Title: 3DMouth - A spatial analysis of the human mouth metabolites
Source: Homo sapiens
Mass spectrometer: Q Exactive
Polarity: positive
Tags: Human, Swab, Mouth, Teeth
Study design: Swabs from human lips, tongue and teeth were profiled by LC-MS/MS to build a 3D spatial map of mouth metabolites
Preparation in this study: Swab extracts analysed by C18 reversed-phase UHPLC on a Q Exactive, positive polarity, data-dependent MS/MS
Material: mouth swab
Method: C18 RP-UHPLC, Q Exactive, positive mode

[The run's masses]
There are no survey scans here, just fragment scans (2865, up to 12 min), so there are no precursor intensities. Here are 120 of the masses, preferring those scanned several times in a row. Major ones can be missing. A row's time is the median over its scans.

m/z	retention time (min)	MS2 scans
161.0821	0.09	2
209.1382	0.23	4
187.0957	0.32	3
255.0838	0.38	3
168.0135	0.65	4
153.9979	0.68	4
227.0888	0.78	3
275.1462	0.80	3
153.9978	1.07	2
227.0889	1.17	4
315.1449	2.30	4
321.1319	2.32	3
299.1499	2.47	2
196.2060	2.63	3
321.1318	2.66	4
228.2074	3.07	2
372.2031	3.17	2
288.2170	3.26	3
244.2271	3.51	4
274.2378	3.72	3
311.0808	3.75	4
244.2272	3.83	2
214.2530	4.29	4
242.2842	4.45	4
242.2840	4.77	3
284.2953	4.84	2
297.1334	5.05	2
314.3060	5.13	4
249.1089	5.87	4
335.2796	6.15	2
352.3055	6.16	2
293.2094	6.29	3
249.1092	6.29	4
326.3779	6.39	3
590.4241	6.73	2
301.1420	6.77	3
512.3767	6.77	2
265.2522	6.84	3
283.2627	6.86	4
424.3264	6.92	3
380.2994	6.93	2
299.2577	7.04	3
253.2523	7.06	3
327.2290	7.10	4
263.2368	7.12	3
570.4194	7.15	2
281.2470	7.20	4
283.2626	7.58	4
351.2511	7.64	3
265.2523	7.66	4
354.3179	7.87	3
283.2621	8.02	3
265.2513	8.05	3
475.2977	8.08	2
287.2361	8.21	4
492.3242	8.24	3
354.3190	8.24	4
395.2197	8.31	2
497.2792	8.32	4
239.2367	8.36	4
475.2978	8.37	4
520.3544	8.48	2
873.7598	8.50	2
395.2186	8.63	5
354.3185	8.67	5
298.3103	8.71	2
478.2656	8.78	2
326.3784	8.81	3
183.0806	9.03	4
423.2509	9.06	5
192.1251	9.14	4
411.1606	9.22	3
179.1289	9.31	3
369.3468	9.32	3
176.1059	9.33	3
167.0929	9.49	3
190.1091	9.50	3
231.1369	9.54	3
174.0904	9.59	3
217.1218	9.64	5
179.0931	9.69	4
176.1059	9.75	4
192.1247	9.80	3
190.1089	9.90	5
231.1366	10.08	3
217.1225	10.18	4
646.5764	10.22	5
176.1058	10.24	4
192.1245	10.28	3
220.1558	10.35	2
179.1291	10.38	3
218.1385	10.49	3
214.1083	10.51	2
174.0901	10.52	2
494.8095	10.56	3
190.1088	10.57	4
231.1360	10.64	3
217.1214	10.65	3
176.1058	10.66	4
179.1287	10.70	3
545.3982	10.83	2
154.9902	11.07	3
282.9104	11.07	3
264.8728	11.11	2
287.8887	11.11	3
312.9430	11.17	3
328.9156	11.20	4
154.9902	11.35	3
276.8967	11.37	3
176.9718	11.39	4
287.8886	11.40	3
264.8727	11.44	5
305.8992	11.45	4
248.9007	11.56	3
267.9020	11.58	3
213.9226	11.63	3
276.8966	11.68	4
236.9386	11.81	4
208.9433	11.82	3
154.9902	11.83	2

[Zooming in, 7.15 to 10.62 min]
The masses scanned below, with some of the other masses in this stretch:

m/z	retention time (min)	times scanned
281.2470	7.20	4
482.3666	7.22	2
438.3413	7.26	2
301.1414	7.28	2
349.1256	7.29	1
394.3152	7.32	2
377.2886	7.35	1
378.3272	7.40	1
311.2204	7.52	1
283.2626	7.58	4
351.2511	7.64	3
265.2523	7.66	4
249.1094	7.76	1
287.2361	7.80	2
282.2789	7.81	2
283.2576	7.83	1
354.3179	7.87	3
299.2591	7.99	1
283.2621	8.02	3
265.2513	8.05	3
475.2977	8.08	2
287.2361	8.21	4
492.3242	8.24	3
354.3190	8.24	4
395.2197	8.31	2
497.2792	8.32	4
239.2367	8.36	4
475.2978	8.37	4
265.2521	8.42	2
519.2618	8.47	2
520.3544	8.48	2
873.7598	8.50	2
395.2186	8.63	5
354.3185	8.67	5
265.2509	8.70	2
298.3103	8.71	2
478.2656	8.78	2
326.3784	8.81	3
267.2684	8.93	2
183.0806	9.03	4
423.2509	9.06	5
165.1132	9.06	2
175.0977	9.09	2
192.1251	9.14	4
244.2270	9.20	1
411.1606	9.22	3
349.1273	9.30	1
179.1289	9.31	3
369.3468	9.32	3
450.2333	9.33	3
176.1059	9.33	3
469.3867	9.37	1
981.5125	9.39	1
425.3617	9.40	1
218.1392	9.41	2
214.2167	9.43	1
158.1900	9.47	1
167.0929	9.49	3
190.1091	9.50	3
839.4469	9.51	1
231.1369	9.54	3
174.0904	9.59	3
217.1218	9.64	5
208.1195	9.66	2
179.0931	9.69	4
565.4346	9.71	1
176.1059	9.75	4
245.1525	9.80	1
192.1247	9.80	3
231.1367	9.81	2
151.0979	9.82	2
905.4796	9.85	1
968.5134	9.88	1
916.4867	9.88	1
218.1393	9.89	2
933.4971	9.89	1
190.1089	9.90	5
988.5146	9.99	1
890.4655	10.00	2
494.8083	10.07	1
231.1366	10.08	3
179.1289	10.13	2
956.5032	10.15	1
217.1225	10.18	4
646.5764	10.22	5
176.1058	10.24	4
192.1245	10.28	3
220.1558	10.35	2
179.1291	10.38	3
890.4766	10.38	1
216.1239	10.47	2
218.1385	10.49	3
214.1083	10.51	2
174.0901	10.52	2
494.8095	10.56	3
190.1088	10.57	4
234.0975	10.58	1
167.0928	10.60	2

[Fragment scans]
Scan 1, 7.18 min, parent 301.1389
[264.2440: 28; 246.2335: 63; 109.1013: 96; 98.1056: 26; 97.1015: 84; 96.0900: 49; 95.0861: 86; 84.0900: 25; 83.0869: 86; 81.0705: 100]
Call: By mass alone: 97.1015 C7H13+, 83.0869 C6H11+, 81.0705 C6H9+.

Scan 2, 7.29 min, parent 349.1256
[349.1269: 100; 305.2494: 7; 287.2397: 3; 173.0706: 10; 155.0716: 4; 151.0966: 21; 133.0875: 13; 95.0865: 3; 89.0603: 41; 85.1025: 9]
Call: Tentative formulas, best first: C13H21N2O9+ 0.28. By mass alone: 95.0865 C7H11+, 89.0603 C4H9O2+, 85.1025 C6H13+. Often a marker: 89.0603 (polyethylene glycol unit); isomers are possible.

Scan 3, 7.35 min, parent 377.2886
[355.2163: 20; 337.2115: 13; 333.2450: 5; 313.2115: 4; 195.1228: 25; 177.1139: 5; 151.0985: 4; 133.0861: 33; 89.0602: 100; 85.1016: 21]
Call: Likely formula C20H40O6 ([M+H]+, ion C20H41O6+). A better scan would help confirm this. Confidence 0.87.
Assigned peaks: m/z 85.1016 C6H13+ | m/z 89.0602 C4H9O2+ | m/z 133.0861 C6H13O3+ | m/z 151.0985 C6H15O4+ | m/z 177.1139 C8H17O4+ | m/z 195.1228 C8H19O5+

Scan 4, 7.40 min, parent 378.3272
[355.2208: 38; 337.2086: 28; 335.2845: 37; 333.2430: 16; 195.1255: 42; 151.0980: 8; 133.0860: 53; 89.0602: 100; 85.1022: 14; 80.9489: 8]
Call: Likely formula C20H40O5 ([M+NH4]+, ion C20H44NO5+). Confidence 0.72.
Assigned peaks: m/z 85.1022 C6H13+ | m/z 151.0980 C6H15O4+

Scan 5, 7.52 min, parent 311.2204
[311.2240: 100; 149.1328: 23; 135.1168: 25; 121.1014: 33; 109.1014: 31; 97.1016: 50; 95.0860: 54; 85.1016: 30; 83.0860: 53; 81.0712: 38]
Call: Tentative composition C18H31O4+. This spectrum alone may not be enough to confirm it. Confidence 0.55.
Assigned peaks: m/z 81.0712 C6H9+ | m/z 83.0860 C6H11+ | m/z 85.1016 C6H13+ | m/z 95.0860 C7H11+ | m/z 97.1016 C7H13+ | m/z 109.1014 C8H13+ | m/z 121.1014 C9H13+ | m/z 135.1168 C10H15+ | m/z 149.1328 C11H17+ | m/z 311.2240 precursor

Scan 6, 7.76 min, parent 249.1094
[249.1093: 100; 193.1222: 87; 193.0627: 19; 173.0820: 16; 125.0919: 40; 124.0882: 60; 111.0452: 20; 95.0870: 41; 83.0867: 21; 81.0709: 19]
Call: By mass alone: 95.0870 C7H11+, 83.0867 C6H11+, 81.0709 C6H9+.

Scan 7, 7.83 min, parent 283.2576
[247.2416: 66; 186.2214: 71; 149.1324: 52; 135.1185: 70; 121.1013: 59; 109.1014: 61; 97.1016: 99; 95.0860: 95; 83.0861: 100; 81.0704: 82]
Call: By mass alone: 83.0861 C6H11+, 81.0704 C6H9+.

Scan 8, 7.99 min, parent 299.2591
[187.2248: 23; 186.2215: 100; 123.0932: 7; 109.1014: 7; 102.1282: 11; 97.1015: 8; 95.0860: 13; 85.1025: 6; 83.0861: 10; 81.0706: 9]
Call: Tentative composition C18H35O3+. A better scan would help confirm this.

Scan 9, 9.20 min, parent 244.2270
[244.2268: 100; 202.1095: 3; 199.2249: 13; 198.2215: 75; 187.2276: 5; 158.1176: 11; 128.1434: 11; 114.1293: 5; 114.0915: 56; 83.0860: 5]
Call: Likely formula C14H29NO2 ([M+H]+, ion C14H30NO2+). A better scan would help confirm this. Confidence 0.82.
Structure candidates for C14H29NO2 [M+H]+, most likely first: CCCCCCCCNC(C(=O)O)C(C)CC 0.08 | CCCCCCNC(CCCCCC)C(=O)O (in silico) 0.03 | something else 0.89
Assigned peaks: m/z 83.0860 C6H11+ | m/z 114.0915 C6H12NO+ | m/z 114.1293 C7H16N+ | m/z 128.1434 C8H18N+ | m/z 158.1176 C8H16NO2+ | m/z 198.2215 C13H28N+ | m/z 244.2268 precursor

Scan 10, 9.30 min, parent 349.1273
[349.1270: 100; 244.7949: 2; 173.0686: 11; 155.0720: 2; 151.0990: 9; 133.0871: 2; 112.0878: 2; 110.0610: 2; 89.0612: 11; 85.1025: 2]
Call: By mass alone: 89.0612 C4H9O2+, 85.1025 C6H13+. Often a marker: 89.0612 (polyethylene glycol unit); isomers are possible.

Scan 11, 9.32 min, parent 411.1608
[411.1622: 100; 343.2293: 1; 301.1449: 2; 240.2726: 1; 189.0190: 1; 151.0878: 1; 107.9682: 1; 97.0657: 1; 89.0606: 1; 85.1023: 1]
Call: [M+Na]+ of C18H28O9; best candidate, uncertain: 1,4,7,14,17-pentaoxacyclotricosane-8,13,18,23-tetrone, O=C1CCCCC(=O)OCCOC(=O)CCCCC(=O)OCCOCCO1. Another ion of the same compound would help confirm this. Confidence 0.60.
Assigned peaks: m/z 85.1023 C6H13+ | m/z 89.0606 C4H9O2+ | m/z 97.0657 C6H9O+ | m/z 301.1449 C16H22NaO4+ | m/z 411.1622 precursor

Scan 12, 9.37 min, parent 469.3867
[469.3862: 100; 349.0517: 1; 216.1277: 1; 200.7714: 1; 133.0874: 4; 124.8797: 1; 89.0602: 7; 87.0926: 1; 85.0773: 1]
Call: [M+Na]+ of C26H54O5; a weak lead is 2-[2-[2-(2-octadecoxyethoxy)ethoxy]ethoxy]ethanol, CCCCCCCCCCCCCCCCCCOCCOCCOCCOCCO or something close to it. Confidence 0.57.

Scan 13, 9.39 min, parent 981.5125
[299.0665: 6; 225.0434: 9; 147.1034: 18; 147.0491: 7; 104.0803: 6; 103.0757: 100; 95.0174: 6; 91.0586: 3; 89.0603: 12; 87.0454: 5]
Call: By mass alone: 89.0603 C4H9O2+, 87.0454 C4H7O2+.

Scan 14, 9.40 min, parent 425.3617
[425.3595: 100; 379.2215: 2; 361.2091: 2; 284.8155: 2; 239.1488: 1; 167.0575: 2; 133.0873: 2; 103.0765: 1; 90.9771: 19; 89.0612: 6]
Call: Tentative composition C24H50NaO4+.

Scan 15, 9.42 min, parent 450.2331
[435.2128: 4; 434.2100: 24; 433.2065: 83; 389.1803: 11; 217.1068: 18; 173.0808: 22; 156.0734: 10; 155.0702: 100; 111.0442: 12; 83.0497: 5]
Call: Likely 1,4,7,14,17,20-hexaoxacyclohexacosane-8,13,21,26-tetrone, O=C1CCCCC(=O)OCCOCCOC(=O)CCCCC(=O)OCCOCCO1 (C20H32O10, [M+NH4]+). Confidence 0.74. Likely class: Carboxylic acids and derivatives.
Structure candidates for C20H32O10 [M+NH4]+, most likely first: 1,4,7,14,17,20-hexaoxacyclohexacosane-8,13,21,26-tetrone, O=C1CCCCC(=O)OCCOCCOC(=O)CCCCC(=O)OCCOCCO1 0.74 | something else 0.26
Assigned peaks: m/z 83.0497 C5H7O+ | m/z 111.0442 C6H7O2+ | m/z 155.0702 C8H11O3+ | m/z 173.0808 C8H13O4+ | m/z 217.1068 C10H17O5+ | m/z 389.1803 C18H29O9+ | m/z 433.2065 C20H33O10+

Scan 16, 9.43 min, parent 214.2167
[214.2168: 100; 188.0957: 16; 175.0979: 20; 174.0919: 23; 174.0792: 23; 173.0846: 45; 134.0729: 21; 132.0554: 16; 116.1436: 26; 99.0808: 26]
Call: Likely formula C13H27NO ([M+H]+, ion C13H28NO+).

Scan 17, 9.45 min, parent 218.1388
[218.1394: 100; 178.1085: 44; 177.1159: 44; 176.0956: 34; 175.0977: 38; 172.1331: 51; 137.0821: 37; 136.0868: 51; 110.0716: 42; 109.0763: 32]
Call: Tentative composition C10H20NO4+. Confidence 0.85.
Assigned peaks: m/z 137.0821 C5H13O4+ | m/z 172.1331 C9H18NO2+ | m/z 175.0977 C8H15O4+ | m/z 178.1085 C7H16NO4+ | m/z 218.1394 precursor

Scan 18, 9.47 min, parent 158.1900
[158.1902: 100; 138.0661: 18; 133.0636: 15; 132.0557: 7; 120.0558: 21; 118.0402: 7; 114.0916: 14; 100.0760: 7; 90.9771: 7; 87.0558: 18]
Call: No confident match or formula.

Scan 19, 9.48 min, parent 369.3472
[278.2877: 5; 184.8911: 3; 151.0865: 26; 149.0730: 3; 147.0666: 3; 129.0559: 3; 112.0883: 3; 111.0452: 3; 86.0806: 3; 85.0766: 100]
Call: Tentative formulas, best first: C22H45N2O2+ 0.61. The first would be C22H44N2O2 as [M+H]+. If C22H45N2O2+: peaks explained: 278.2877 C19H36N+, 85.0766 C4H9N2+.

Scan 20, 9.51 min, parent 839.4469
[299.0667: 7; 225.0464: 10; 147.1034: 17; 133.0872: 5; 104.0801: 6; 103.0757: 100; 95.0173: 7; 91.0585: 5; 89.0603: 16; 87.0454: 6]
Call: By mass alone: 89.0603 C4H9O2+, 87.0454 C4H7O2+. Often a marker: 89.0603 (polyethylene glycol unit); isomers are possible.

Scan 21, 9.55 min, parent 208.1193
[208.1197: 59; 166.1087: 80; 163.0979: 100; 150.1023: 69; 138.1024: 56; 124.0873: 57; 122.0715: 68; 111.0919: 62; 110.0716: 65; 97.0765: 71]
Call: Tentative composition C9H14N5O+. Another ion of the same compound would help confirm this. Confidence 0.89.
Assigned peaks: m/z 97.0765 C5H9N2+ | m/z 110.0716 C5H8N3+ | m/z 111.0919 C6H11N2+ | m/z 122.0715 C6H8N3+ | m/z 124.0873 C6H10N3+ | m/z 138.1024 C7H12N3+ | m/z 150.1023 C8H12N3+ | m/z 163.0979 C8H11N4+ | m/z 166.1087 C7H12N5+ | m/z 208.1197 precursor

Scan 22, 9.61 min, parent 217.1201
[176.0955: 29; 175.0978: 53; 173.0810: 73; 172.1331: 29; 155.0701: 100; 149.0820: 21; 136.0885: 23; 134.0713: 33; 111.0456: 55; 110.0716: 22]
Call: Tentative composition C10H13N6+. This spectrum alone may not be enough to confirm it.

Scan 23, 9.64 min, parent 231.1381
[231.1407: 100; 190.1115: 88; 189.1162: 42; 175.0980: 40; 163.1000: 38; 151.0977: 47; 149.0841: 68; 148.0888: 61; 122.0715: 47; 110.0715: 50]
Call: No confident match or formula.

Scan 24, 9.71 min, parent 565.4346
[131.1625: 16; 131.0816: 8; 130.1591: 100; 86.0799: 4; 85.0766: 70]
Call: By mass alone: 130.1591 C8H20N+, 85.0766 C4H9N2+.

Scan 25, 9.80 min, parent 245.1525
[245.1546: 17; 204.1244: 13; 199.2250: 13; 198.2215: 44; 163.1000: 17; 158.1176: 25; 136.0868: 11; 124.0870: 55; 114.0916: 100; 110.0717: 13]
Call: Tentative composition C12H17N6+. Another ion of the same compound would help confirm this. Confidence 0.79.
Assigned peaks: m/z 110.0717 C5H8N3+ | m/z 124.0870 C6H10N3+ | m/z 136.0868 C7H10N3+ | m/z 163.1000 C8H11N4+ | m/z 204.1244 C10H14N5+ | m/z 245.1546 precursor

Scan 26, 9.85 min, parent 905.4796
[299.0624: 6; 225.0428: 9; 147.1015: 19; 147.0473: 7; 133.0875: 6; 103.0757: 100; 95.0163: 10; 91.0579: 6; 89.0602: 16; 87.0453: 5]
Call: By mass alone: 89.0602 C4H9O2+, 87.0453 C4H7O2+. Often a marker: 89.0602 (polyethylene glycol unit); isomers are possible.

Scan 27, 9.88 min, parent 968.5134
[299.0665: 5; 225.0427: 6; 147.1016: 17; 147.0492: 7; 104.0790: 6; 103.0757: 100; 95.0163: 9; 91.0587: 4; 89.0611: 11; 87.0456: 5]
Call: By mass alone: 89.0611 C4H9O2+, 87.0456 C4H7O2+.

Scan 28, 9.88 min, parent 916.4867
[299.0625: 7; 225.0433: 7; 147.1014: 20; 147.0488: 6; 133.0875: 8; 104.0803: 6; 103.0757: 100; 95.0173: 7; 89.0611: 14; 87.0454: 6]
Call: By mass alone: 89.0611 C4H9O2+, 87.0454 C4H7O2+.

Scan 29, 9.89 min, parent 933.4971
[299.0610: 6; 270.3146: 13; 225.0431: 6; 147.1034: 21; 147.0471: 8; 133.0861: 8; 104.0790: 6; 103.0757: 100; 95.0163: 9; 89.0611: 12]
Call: By mass alone: 89.0611 C4H9O2+.

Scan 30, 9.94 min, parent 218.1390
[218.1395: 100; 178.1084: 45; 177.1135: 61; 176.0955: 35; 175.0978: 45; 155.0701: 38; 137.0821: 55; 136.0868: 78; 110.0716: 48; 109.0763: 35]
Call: Tentative composition C10H20NO4+. Confidence 0.85.
Assigned peaks: m/z 137.0821 C5H13O4+ | m/z 155.0701 C8H11O3+ | m/z 175.0978 C8H15O4+ | m/z 177.1135 C8H17O4+ | m/z 178.1084 C7H16NO4+ | m/z 218.1395 precursor

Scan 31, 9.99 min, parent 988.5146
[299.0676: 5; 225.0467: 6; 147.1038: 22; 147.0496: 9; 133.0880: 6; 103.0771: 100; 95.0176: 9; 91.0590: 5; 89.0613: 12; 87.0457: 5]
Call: By mass alone: 103.0771 C5H11O2+, 89.0613 C4H9O2+.

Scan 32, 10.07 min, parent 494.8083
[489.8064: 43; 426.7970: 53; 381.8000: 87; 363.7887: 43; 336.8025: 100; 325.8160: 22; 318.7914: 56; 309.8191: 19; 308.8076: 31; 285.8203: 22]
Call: Reads as inorganic or metal-containing ion. Confidence 0.80.

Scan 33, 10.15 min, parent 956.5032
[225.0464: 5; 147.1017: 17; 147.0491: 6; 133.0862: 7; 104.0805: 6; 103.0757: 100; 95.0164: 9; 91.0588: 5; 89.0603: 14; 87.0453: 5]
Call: By mass alone: 89.0603 C4H9O2+, 87.0453 C4H7O2+.

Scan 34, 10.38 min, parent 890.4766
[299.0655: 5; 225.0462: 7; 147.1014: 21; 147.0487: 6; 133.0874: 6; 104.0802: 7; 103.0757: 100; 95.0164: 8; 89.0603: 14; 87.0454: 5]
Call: By mass alone: 89.0603 C4H9O2+, 87.0454 C4H7O2+.

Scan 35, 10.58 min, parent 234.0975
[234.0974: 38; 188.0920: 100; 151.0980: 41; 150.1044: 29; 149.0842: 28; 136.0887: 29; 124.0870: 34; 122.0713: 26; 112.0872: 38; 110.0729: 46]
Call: Tentative formulas, best first: C9H16NO6+ 0.52. The first would be C9H15NO6 as [M+H]+. If C9H16NO6+: assigned product ions: 188.0920 C8H14NO4+, 151.0980 C6H15O4+. Neutral losses: CH2O2 to 188.0920.

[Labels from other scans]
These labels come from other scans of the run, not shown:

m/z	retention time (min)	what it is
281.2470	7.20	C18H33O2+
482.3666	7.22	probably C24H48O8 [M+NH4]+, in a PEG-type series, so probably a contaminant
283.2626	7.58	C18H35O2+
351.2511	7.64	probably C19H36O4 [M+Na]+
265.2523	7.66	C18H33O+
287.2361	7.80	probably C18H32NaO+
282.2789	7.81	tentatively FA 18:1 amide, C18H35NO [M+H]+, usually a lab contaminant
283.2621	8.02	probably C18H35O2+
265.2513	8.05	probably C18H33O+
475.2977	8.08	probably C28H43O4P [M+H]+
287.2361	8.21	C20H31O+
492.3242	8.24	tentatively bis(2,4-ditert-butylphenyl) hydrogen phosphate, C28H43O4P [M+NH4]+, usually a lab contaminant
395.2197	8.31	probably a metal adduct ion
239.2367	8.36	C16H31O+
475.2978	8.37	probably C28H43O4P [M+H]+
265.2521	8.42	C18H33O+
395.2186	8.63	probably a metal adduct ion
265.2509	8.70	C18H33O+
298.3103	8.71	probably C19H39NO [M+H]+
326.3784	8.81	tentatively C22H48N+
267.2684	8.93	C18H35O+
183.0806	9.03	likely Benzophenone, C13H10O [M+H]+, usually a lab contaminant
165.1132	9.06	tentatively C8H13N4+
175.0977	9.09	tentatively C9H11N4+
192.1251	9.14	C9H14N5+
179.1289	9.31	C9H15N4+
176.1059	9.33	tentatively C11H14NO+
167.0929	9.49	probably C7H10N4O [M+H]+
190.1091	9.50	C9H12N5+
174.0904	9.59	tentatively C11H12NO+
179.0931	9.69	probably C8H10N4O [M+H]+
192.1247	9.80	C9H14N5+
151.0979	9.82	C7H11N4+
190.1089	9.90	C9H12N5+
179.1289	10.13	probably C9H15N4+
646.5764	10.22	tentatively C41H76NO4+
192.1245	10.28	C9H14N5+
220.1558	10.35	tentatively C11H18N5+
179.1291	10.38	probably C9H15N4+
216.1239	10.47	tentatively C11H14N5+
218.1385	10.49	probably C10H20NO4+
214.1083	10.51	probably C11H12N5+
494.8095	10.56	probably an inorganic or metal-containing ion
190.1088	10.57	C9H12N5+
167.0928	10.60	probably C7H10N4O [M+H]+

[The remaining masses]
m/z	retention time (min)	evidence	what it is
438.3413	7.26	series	probably a PEG-type polymer or detergent, one of a series with steps of C2H4O
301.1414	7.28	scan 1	unknown
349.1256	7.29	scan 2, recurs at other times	unknown (perhaps background, or a peak's tail)
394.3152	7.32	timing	probably [M+NH4]+ of the molecule that gives 377.2886 (C20H40O6)
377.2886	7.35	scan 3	probably C20H40O6 [M+H]+
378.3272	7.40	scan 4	probably C20H40O5 [M+NH4]+
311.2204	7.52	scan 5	tentatively C18H31O4+
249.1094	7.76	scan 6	unknown
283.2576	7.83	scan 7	unknown
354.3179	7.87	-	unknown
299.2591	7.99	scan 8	tentatively C18H35O3+
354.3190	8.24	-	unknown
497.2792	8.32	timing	probably [M+Na]+ of the molecule that gives 492.3242 (C28H43O4P), usually a lab contaminant
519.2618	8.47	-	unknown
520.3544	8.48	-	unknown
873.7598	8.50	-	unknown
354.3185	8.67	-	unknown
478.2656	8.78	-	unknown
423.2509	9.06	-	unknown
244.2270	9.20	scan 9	probably C14H29NO2 [M+H]+
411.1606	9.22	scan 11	tentatively 1,4,7,14,17-pentaoxacyclotricosane-8,13,18,23-tetrone, C18H28O9 [M+Na]+, usually a lab contaminant
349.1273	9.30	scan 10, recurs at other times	unknown (perhaps background, or a peak's tail)
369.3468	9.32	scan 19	unknown
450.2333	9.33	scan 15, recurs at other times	likely 1,4,7,14,17,20-hexaoxacyclohexacosane-8,13,21,26-tetrone, C20H32O10 [M+NH4]+, usually a lab contaminant (perhaps background, or a peak's tail)
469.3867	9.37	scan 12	tentatively 2-[2-[2-(2-octadecoxyethoxy)ethoxy]ethoxy]ethanol or an isomer, C26H54O5 [M+Na]+, usually a lab contaminant
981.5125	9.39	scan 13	unknown
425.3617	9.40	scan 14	tentatively C24H50NaO4+
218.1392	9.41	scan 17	tentatively C10H20NO4+
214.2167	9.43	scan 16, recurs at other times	probably C13H27NO [M+H]+ (perhaps background, or a peak's tail)
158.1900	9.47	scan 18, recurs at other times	unknown (perhaps background, or a peak's tail)
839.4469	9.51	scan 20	unknown
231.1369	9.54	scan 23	unknown
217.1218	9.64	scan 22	tentatively C10H13N6+
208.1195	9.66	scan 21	tentatively C9H14N5O+
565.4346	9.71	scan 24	unknown
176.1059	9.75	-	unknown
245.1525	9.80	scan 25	tentatively C12H17N6+
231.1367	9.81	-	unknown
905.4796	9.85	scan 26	unknown
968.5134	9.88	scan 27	unknown
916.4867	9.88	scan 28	unknown
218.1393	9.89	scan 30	tentatively C10H20NO4+
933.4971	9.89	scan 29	unknown
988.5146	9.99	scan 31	unknown
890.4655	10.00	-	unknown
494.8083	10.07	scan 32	probably an inorganic or metal-containing ion
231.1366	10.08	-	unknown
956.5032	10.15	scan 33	unknown
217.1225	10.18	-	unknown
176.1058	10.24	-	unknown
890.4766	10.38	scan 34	unknown
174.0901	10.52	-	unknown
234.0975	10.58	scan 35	unknown

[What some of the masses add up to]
- At 7.35 min, 2 masses probably come from one molecule, C20H40O6: 377.2886 [M+H]+ and 394.3152 [M+NH4]+.
- At 8.24 min, 2 masses probably come from one molecule, tentatively bis(2,4-ditert-butylphenyl) hydrogen phosphate (C28H43O4P), usually a lab contaminant: 492.3242 [M+NH4]+ and 497.2792 [M+Na]+.